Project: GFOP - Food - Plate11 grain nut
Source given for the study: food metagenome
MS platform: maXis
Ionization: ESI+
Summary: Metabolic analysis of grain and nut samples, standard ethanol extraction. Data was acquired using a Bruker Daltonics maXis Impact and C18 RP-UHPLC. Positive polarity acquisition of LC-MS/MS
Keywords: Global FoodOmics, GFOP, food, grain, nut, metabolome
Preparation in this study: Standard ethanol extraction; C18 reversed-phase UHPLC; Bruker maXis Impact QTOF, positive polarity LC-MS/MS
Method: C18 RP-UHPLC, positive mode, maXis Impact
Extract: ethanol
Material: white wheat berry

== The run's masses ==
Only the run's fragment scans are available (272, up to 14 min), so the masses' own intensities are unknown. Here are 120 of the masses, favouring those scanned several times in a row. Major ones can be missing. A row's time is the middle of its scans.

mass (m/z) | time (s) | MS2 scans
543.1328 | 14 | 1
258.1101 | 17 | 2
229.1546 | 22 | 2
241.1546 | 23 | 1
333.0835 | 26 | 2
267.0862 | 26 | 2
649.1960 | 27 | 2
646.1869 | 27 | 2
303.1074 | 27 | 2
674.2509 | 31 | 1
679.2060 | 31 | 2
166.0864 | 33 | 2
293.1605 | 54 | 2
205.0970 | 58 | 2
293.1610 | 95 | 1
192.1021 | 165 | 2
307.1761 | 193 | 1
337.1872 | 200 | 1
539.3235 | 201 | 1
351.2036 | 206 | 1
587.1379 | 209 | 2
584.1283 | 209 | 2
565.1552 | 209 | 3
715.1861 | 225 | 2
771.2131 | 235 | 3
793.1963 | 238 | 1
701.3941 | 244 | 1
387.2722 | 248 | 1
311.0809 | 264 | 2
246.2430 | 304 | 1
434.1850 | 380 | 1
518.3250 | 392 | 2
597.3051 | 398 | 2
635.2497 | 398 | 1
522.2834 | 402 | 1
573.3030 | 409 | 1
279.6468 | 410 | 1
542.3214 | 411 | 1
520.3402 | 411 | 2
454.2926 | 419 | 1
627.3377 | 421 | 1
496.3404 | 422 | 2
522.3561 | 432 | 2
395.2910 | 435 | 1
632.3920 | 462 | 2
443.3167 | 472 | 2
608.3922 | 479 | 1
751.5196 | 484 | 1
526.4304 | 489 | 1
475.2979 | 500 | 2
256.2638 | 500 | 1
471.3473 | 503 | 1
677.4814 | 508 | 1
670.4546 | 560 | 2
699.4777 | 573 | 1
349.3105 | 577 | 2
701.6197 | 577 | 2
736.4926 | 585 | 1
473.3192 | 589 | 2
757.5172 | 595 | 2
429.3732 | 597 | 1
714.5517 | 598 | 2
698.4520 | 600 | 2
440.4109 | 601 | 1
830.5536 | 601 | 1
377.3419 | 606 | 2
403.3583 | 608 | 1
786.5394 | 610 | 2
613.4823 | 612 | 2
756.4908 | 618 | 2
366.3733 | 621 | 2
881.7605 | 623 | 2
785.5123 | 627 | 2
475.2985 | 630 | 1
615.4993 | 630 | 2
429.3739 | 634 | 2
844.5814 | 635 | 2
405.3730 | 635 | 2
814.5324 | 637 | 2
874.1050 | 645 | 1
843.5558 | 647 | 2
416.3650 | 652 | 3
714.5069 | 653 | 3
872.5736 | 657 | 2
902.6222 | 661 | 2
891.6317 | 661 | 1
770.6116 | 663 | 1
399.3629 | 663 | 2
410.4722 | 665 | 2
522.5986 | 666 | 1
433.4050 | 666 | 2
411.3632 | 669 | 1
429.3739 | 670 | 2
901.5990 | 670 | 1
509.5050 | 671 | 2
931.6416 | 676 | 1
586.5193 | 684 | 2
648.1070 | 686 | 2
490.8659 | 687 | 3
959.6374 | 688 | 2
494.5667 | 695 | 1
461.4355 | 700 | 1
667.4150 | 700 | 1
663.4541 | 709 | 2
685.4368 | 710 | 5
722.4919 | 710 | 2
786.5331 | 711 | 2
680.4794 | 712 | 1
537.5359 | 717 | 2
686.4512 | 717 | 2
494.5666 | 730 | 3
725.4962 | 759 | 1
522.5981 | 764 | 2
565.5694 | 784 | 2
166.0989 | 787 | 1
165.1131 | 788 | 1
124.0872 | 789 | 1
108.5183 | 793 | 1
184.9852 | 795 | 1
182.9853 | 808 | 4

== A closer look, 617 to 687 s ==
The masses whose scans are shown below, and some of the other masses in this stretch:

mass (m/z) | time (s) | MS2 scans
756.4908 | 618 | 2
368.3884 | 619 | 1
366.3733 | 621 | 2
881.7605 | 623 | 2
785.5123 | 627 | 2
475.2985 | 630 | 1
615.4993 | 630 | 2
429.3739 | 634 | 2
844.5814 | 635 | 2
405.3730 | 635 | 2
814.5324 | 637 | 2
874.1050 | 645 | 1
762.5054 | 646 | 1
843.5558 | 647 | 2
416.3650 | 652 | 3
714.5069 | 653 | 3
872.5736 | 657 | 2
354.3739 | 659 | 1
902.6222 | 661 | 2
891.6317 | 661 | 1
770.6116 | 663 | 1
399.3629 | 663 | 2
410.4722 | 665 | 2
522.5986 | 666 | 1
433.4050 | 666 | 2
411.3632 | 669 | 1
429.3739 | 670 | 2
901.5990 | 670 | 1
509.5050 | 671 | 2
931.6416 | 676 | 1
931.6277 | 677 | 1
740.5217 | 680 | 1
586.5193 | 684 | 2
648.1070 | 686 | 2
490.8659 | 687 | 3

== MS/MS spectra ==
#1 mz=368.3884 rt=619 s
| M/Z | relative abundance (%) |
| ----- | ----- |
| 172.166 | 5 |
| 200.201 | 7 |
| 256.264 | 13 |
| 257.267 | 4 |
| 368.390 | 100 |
Ion formula C24H50NO+; adduct and structure open.
Ranked candidates for C24H49NO [M+H]+:
0.41 N-octylhexadecanamide, CCCCCCCCCCCCCCCC(=O)NCCCCCCCC
0.13 N-dodecyldodecanamide, CCCCCCCCCCCCNC(=O)CCCCCCCCCCC
0.46 other
Peak formulas, by exact mass:
368.390 C24H50NO+ precursor
256.264 C16H34NO+
200.201 C12H26NO+

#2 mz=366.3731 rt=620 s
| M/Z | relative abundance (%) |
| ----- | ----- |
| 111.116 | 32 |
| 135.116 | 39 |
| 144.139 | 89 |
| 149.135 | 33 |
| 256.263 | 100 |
Ion formula C24H48NO+; adduct and structure open. This scan alone may not settle the call.

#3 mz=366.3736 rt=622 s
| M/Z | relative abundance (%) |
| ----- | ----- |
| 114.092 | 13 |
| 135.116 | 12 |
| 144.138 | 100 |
Ion formula C24H48NO+; adduct and structure open. This scan alone may not settle the call.

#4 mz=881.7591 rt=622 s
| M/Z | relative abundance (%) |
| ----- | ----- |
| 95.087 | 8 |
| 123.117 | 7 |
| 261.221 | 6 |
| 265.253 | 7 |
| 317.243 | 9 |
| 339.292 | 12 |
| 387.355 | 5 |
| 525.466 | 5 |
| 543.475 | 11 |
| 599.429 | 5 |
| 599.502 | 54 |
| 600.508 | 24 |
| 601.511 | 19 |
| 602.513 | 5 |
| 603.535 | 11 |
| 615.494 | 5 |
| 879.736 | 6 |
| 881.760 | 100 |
Best ion formula, uncertain: C57H101O6+. This scan alone may not settle the call.

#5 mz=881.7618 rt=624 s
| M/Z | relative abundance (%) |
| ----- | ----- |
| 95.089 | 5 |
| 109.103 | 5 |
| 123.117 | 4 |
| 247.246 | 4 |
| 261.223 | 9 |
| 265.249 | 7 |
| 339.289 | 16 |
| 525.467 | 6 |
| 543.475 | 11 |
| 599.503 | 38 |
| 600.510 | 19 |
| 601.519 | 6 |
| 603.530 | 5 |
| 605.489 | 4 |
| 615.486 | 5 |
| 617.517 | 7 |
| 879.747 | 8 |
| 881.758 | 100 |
Best ion formula, uncertain: C57H101O6+. This scan alone may not settle the call.

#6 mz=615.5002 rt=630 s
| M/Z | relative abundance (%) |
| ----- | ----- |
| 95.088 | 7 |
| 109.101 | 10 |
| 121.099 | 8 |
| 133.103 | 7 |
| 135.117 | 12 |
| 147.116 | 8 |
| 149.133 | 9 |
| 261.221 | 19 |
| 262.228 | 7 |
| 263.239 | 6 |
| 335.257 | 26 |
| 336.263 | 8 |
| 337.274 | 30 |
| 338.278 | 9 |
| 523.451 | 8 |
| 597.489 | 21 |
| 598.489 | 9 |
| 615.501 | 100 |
Ion formula C39H67O5+; adduct and structure open. This scan alone may not settle the call.

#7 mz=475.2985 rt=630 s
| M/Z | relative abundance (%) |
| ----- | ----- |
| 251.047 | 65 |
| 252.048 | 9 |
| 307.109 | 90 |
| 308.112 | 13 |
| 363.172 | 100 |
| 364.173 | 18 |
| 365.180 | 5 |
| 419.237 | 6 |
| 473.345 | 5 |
Likely formula C28H43O4P ([M+H]+, ion C28H44O4P+).

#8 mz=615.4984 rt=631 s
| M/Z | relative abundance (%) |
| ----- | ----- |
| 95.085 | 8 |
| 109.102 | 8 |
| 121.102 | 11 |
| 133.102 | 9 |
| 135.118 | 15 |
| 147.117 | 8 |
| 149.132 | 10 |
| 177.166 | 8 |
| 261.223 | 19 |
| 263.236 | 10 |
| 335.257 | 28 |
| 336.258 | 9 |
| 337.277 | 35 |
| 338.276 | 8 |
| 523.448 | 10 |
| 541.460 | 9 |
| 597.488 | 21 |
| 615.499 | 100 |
Ion formula C39H67O5+; adduct and structure open. This scan alone may not settle the call.

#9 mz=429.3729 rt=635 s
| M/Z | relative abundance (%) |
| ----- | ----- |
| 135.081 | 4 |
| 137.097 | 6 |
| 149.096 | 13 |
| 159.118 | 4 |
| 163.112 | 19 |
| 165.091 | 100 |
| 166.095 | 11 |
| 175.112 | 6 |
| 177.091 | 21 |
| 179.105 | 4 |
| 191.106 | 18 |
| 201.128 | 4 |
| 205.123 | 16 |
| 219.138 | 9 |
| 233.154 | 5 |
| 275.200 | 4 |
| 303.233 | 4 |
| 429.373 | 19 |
Likely formula C29H48O2 ([M+H]+, ion C29H49O2+).
Peak formulas, by exact mass:
429.373 C29H49O2+ precursor
205.123 C13H17O2+
201.128 C14H17O+
175.112 C12H15O+
165.091 C10H13O2+
163.112 C11H15O+
159.118 C12H15+
149.096 C10H13O+
137.097 C9H13O+

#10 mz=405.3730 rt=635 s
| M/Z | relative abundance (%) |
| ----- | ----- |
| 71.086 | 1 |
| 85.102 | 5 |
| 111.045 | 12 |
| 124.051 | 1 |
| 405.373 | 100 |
[M+H]+ of C27H48O2; a weak lead is 5-henicosylbenzene-1,3-diol, CCCCCCCCCCCCCCCCCCCCCc1cc(O)cc(O)c1 or something close to it. Likely class: Phenols.
Peak formulas, by exact mass:
405.373 C27H49O2+ precursor
111.045 C6H7O2+
85.102 C6H13+
71.086 C5H11+

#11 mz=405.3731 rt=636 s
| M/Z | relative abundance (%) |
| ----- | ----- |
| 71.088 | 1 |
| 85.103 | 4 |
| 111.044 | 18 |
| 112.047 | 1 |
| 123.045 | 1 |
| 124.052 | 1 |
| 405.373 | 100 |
Likely 5-henicosylbenzene-1,3-diol, CCCCCCCCCCCCCCCCCCCCCc1cc(O)cc(O)c1 or a close isomer (C27H48O2, [M+H]+). Likely class: Phenols.
Peak formulas, by exact mass:
405.373 C27H49O2+ precursor
123.045 C7H7O2+
111.044 C6H7O2+

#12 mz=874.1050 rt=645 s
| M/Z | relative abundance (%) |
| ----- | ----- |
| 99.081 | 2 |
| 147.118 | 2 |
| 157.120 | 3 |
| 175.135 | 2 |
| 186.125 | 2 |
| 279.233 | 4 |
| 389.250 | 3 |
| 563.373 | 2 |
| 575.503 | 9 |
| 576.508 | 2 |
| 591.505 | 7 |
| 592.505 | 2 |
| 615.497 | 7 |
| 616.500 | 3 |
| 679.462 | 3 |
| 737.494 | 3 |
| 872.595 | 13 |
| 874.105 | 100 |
Low-mass fragments fit 147.118 C11H15+, 99.081 C6H11O+. Formula: undetermined. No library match.

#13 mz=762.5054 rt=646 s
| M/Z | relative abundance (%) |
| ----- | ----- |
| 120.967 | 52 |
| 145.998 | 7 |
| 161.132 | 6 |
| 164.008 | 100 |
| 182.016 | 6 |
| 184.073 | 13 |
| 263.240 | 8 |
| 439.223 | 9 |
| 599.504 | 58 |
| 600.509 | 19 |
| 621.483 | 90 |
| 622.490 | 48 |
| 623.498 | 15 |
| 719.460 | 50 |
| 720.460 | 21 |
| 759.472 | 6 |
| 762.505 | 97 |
Ion formula C41H74NNaO8P+; adduct and structure open. Likely class: Glycerophospholipids.
Peak formulas, by exact mass:
762.505 C41H74NNaO8P+ precursor
439.223 C21H37NaO6P+
164.008 C2H8NNaO4P+
145.998 C2H6NNaO3P+

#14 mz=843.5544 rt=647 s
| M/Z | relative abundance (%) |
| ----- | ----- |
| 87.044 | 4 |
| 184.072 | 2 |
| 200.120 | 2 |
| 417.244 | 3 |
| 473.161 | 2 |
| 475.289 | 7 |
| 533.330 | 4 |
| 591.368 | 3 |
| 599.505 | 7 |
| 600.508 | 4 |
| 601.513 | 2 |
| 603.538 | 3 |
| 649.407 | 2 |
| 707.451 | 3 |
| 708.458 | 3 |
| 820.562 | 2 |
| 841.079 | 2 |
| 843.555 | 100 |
Low-mass fragments fit 87.044 C4H7O2+. Formula: undetermined. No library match.

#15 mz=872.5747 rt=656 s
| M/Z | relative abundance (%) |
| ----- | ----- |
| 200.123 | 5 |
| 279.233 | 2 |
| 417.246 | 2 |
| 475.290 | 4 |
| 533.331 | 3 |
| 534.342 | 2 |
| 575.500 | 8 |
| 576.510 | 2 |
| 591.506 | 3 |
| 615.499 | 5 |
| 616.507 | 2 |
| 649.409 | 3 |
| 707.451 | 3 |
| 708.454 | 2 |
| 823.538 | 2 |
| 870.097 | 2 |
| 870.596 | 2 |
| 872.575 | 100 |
Formula: undetermined. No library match.

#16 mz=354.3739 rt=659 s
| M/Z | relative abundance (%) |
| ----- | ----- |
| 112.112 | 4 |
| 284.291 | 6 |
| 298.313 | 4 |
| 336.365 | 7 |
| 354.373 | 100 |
Likely formula C23H47NO ([M+H]+, ion C23H48NO+).
Peak formulas, by exact mass:
354.373 C23H48NO+ precursor
336.365 C23H46N+
298.313 C19H40NO+
112.112 C7H14N+

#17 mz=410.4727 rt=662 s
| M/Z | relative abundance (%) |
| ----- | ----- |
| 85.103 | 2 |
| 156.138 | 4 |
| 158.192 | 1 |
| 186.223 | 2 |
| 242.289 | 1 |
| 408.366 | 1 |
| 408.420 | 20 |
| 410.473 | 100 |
Best ion formula, uncertain: C28H60N+. This scan alone may not settle the call.

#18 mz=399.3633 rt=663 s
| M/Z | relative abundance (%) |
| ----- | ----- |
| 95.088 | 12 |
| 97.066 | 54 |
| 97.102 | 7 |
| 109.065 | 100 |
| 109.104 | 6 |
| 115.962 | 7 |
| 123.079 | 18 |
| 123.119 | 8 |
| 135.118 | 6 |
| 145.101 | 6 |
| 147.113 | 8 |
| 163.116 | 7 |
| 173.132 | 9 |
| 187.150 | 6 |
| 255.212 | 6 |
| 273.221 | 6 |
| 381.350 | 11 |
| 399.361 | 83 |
Low-mass fragments fit 147.113 C6H15N2O2+, 145.101 C11H13+, 135.118 C10H15+, 109.065 C7H9O+, 97.102 C7H13+. Formula: undetermined. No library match.

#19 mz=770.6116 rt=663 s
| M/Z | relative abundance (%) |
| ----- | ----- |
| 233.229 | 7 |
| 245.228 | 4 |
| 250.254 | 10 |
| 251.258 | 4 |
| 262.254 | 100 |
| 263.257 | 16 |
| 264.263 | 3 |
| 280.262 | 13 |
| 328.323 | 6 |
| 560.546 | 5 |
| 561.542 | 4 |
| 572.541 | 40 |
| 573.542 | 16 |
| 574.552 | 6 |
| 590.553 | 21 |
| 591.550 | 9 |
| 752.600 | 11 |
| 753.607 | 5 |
[M+H]+ of HexCer 38:2;O3, C44H83NO9.
Peak formulas, by exact mass:
591.550 C42H71O+
590.553 C38H72NO3+
572.541 C38H70NO2+
561.542 C41H69+
328.323 C20H42NO2+
262.254 C18H32N+
250.254 C17H32N+
245.228 C18H29+

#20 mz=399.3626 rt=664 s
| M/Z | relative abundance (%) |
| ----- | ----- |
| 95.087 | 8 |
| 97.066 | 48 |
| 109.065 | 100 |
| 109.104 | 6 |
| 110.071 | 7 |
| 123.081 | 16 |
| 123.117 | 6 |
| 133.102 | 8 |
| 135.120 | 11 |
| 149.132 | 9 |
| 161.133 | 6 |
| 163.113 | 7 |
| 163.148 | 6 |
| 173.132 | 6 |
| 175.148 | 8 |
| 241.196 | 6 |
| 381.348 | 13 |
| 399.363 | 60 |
[M+H]+ of C28H46O; best candidate, uncertain: campest-4-en-3-one, CC(C)C(C)CCC(C)C1CCC2C3CCC4=CC(=O)CCC4(C)C3CCC12C. Likely class: Steroids and steroid derivatives. This scan alone may not settle the call.
Ranked candidates for C28H46O [M+H]+:
0.64 campest-4-en-3-one, CC(C)C(C)CCC(C)C1CCC2C3CCC4=CC(=O)CCC4(C)C3CCC12C
0.03 CCC(C)CCCC(C)C1CCC2C3CCC4=CC(=O)CCC4(C)C3CCC12C
0.33 other
Peak formulas, by exact mass:
399.363 C28H47O+ precursor
241.196 C18H25+
163.148 C12H19+
163.113 C11H15O+
161.133 C12H17+
133.102 C10H13+
123.117 C9H15+
123.081 C8H11O+
109.065 C7H9O+

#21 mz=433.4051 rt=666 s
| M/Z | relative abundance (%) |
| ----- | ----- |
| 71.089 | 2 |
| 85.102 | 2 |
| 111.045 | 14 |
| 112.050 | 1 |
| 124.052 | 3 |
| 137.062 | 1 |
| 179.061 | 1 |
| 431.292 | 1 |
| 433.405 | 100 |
[M+H]+ of C29H52O2; a weak lead is 5-Tricosyl-1,3-benzenediol, CCCCCCCCCCCCCCCCCCCCCCCc1cc(O)cc(O)c1 or something close to it. Likely class: Phenols.
Peak formulas, by exact mass:
433.405 C29H53O2+ precursor
124.052 C7H8O2+•
111.045 C6H7O2+
85.102 C6H13+

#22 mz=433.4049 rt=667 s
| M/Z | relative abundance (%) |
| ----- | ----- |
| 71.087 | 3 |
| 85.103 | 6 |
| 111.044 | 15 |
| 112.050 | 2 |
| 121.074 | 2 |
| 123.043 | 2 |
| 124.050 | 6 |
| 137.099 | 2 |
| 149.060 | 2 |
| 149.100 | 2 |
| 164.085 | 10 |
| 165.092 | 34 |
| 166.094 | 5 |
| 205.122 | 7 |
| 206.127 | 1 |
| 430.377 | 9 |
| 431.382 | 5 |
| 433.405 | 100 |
[M+H]+ of C29H52O2; a weak lead is 5-Tricosyl-1,3-benzenediol, CCCCCCCCCCCCCCCCCCCCCCCc1cc(O)cc(O)c1 or something close to it. This scan alone may not settle the call.
Peak formulas, by exact mass:
433.405 C29H53O2+ precursor
165.092 C10H13O2+
111.044 C6H7O2+
71.087 C5H11+

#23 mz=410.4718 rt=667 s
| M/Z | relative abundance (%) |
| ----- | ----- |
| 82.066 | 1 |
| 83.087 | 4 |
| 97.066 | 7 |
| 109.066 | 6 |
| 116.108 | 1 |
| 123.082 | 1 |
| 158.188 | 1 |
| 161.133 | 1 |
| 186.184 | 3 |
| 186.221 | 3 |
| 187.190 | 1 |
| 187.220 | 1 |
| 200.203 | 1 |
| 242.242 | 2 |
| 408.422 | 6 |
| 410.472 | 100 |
Best ion formula, uncertain: C28H60N+. This scan alone may not settle the call.

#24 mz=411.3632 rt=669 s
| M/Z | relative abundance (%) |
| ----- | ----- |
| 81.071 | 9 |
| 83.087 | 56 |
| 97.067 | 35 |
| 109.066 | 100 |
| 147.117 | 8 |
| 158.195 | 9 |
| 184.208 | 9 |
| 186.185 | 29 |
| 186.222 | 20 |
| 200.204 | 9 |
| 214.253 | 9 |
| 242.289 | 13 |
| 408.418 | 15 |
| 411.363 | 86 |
Best ion formula, uncertain: C29H47O+. This scan alone may not settle the call.

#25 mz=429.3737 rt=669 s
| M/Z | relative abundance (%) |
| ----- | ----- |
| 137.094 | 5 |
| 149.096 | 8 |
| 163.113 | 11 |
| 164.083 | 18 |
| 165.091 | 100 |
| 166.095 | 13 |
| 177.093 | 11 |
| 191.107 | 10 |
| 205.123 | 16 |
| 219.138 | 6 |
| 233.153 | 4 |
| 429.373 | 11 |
Likely formula C29H48O2 ([M+H]+, ion C29H49O2+). Likely class: Prenol lipids.
Peak formulas, by exact mass:
429.373 C29H49O2+ precursor
219.138 C14H19O2+
205.123 C13H17O2+
191.107 C12H15O2+
177.093 C11H13O2+
165.091 C10H13O2+
164.083 C10H12O2+•
163.113 C11H15O+
149.096 C10H13O+

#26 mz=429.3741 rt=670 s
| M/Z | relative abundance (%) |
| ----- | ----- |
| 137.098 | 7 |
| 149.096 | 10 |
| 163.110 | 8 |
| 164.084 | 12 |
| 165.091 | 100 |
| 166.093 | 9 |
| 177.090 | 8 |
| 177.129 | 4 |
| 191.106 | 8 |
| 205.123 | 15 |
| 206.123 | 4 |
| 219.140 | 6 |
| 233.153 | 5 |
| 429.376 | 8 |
Best ion formula, uncertain: C29H49O2+. This scan alone may not settle the call.
Peak formulas, by exact mass:
429.376 C29H49O2+ precursor
205.123 C13H17O2+
165.091 C10H13O2+
164.084 C10H12O2+•
149.096 C10H13O+
137.098 C9H13O+

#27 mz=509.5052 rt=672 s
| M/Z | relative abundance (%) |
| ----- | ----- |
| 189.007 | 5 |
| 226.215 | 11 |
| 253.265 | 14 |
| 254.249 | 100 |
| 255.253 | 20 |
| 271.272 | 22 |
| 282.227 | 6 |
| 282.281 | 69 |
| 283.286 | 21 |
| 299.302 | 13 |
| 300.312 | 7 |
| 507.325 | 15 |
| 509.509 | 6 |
Formula candidates: C32H65N2O2+, score 0.12. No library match.

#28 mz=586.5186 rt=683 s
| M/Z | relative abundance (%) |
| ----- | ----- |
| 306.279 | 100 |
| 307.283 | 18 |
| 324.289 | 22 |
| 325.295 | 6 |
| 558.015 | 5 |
Ion formula C38H68NO3+; adduct and structure open.

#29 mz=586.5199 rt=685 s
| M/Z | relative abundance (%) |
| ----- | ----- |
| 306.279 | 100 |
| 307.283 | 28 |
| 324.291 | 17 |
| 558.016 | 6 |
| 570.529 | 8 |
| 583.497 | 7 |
Likely formula C38H67NO3 ([M+H]+, ion C38H68NO3+).

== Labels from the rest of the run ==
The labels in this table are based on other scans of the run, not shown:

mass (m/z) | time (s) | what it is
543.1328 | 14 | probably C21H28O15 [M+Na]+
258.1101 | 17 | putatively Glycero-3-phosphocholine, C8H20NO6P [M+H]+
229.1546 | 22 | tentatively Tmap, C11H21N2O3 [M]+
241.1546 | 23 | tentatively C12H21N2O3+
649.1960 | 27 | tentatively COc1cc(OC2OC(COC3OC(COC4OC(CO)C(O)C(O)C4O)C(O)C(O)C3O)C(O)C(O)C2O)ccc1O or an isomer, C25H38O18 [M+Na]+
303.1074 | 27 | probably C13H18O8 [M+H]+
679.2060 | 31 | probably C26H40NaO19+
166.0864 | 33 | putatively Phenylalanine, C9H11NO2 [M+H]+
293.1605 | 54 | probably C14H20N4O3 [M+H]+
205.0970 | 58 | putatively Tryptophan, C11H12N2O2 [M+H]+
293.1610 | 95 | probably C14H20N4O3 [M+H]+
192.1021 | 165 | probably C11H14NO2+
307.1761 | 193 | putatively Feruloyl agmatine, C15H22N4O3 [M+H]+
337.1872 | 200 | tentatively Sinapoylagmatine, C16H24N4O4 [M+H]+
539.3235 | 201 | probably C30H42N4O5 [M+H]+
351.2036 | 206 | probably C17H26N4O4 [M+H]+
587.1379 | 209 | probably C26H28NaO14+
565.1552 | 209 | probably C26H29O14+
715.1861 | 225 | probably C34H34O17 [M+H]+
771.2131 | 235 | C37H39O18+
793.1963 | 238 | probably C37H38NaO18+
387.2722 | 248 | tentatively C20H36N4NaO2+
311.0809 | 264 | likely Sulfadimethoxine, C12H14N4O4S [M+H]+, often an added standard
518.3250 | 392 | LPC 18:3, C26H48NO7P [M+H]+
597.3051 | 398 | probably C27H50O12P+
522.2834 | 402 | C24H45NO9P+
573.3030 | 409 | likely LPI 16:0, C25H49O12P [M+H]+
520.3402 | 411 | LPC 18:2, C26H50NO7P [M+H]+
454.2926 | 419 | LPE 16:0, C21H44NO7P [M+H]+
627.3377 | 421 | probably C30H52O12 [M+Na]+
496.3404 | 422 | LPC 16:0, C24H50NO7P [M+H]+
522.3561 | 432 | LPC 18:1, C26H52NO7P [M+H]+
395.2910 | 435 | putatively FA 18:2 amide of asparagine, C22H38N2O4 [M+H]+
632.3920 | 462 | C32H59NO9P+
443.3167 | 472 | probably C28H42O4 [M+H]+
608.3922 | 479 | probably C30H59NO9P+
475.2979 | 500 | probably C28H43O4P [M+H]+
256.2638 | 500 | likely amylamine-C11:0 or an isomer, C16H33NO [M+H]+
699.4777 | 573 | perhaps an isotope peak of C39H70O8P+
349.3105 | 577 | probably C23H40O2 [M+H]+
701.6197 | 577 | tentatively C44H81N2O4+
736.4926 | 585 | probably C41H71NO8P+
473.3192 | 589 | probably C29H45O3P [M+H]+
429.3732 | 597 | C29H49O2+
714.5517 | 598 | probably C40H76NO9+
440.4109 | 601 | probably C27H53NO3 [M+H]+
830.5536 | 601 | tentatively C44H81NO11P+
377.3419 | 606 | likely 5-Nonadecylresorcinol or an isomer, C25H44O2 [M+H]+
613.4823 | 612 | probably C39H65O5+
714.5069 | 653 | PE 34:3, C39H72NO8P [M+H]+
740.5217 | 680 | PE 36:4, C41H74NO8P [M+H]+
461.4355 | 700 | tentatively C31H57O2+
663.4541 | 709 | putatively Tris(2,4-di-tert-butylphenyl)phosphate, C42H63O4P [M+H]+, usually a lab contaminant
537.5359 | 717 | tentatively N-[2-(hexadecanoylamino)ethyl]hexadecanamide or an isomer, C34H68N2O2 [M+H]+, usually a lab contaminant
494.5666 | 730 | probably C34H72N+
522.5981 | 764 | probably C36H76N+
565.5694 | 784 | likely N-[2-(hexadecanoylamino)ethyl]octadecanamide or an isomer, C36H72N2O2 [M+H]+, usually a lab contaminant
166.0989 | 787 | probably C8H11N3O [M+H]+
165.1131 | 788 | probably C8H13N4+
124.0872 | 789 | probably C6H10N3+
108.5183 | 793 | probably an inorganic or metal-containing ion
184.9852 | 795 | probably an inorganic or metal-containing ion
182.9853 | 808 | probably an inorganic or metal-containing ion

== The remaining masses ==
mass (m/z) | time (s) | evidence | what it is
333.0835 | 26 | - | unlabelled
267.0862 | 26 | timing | probably [M+H-2H2O]+ of the molecule that gives 303.1074 (C13H18O8)
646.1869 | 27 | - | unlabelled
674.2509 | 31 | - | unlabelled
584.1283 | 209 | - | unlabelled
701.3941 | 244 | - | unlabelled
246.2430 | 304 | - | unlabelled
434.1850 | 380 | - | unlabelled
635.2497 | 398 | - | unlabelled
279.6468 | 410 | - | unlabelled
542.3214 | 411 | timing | probably [M+Na]+ of the molecule that gives 520.3402 (LPC 18:2)
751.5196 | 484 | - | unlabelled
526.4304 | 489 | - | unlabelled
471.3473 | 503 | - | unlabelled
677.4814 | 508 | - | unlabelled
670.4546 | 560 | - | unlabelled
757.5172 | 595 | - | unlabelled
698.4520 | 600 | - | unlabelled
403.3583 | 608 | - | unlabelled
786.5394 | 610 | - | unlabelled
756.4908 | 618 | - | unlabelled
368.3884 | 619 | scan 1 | C24H50NO+
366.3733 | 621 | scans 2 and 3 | probably C24H48NO+
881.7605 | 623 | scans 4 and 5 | tentatively C57H101O6+
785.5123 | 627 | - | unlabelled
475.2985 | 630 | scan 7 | probably C28H43O4P [M+H]+
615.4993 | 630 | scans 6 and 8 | probably C39H67O5+
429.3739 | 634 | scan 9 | probably C29H48O2 [M+H]+
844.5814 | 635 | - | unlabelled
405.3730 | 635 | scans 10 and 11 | likely 5-henicosylbenzene-1,3-diol or an isomer, C27H48O2 [M+H]+
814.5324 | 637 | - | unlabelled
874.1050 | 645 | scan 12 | unlabelled
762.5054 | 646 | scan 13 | C41H74NNaO8P+
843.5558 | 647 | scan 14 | unlabelled
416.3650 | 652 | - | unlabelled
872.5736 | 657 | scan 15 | unlabelled
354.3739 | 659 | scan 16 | probably C23H47NO [M+H]+
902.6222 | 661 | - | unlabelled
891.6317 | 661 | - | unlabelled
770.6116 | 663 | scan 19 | HexCer 38:2;O3, C44H83NO9 [M+H]+
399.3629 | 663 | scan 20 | tentatively campest-4-en-3-one, C28H46O [M+H]+
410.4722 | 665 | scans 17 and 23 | tentatively C28H60N+
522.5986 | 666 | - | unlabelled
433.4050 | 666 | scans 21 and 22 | tentatively 5-Tricosyl-1,3-benzenediol or an isomer, C29H52O2 [M+H]+
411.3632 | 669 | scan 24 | tentatively C29H47O+
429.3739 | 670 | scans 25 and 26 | probably C29H48O2 [M+H]+
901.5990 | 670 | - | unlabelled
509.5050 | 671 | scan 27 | unlabelled
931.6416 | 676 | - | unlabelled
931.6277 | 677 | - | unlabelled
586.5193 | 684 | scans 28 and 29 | probably C38H67NO3 [M+H]+
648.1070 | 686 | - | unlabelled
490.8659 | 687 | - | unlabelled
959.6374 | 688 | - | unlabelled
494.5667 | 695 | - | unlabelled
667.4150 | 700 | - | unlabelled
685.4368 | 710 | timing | probably [M+Na]+ of the molecule that gives 663.4541 (putatively Tris(2,4-di-tert-butylphenyl)phosphate), usually a lab contaminant
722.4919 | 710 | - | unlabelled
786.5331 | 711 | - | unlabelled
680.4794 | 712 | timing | probably [M+NH4]+ of the molecule that gives 663.4541 (putatively Tris(2,4-di-tert-butylphenyl)phosphate), usually a lab contaminant
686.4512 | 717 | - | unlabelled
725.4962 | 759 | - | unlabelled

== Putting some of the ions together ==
- At 27 s, 2 masses probably come from one molecule, C13H18O8: 303.1074 [M+H]+ and 267.0862 [M+H-2H2O]+.
- At 411 s, 2 masses probably come from one molecule, LPC 18:2 (C26H50NO7P): 520.3402 [M+H]+ and 542.3214 [M+Na]+.
- At 709 s, 3 masses probably come from one molecule, putatively Tris(2,4-di-tert-butylphenyl)phosphate (C42H63O4P), usually a lab contaminant: 663.4541 [M+H]+, 685.4368 [M+Na]+ and 680.4794 [M+NH4]+.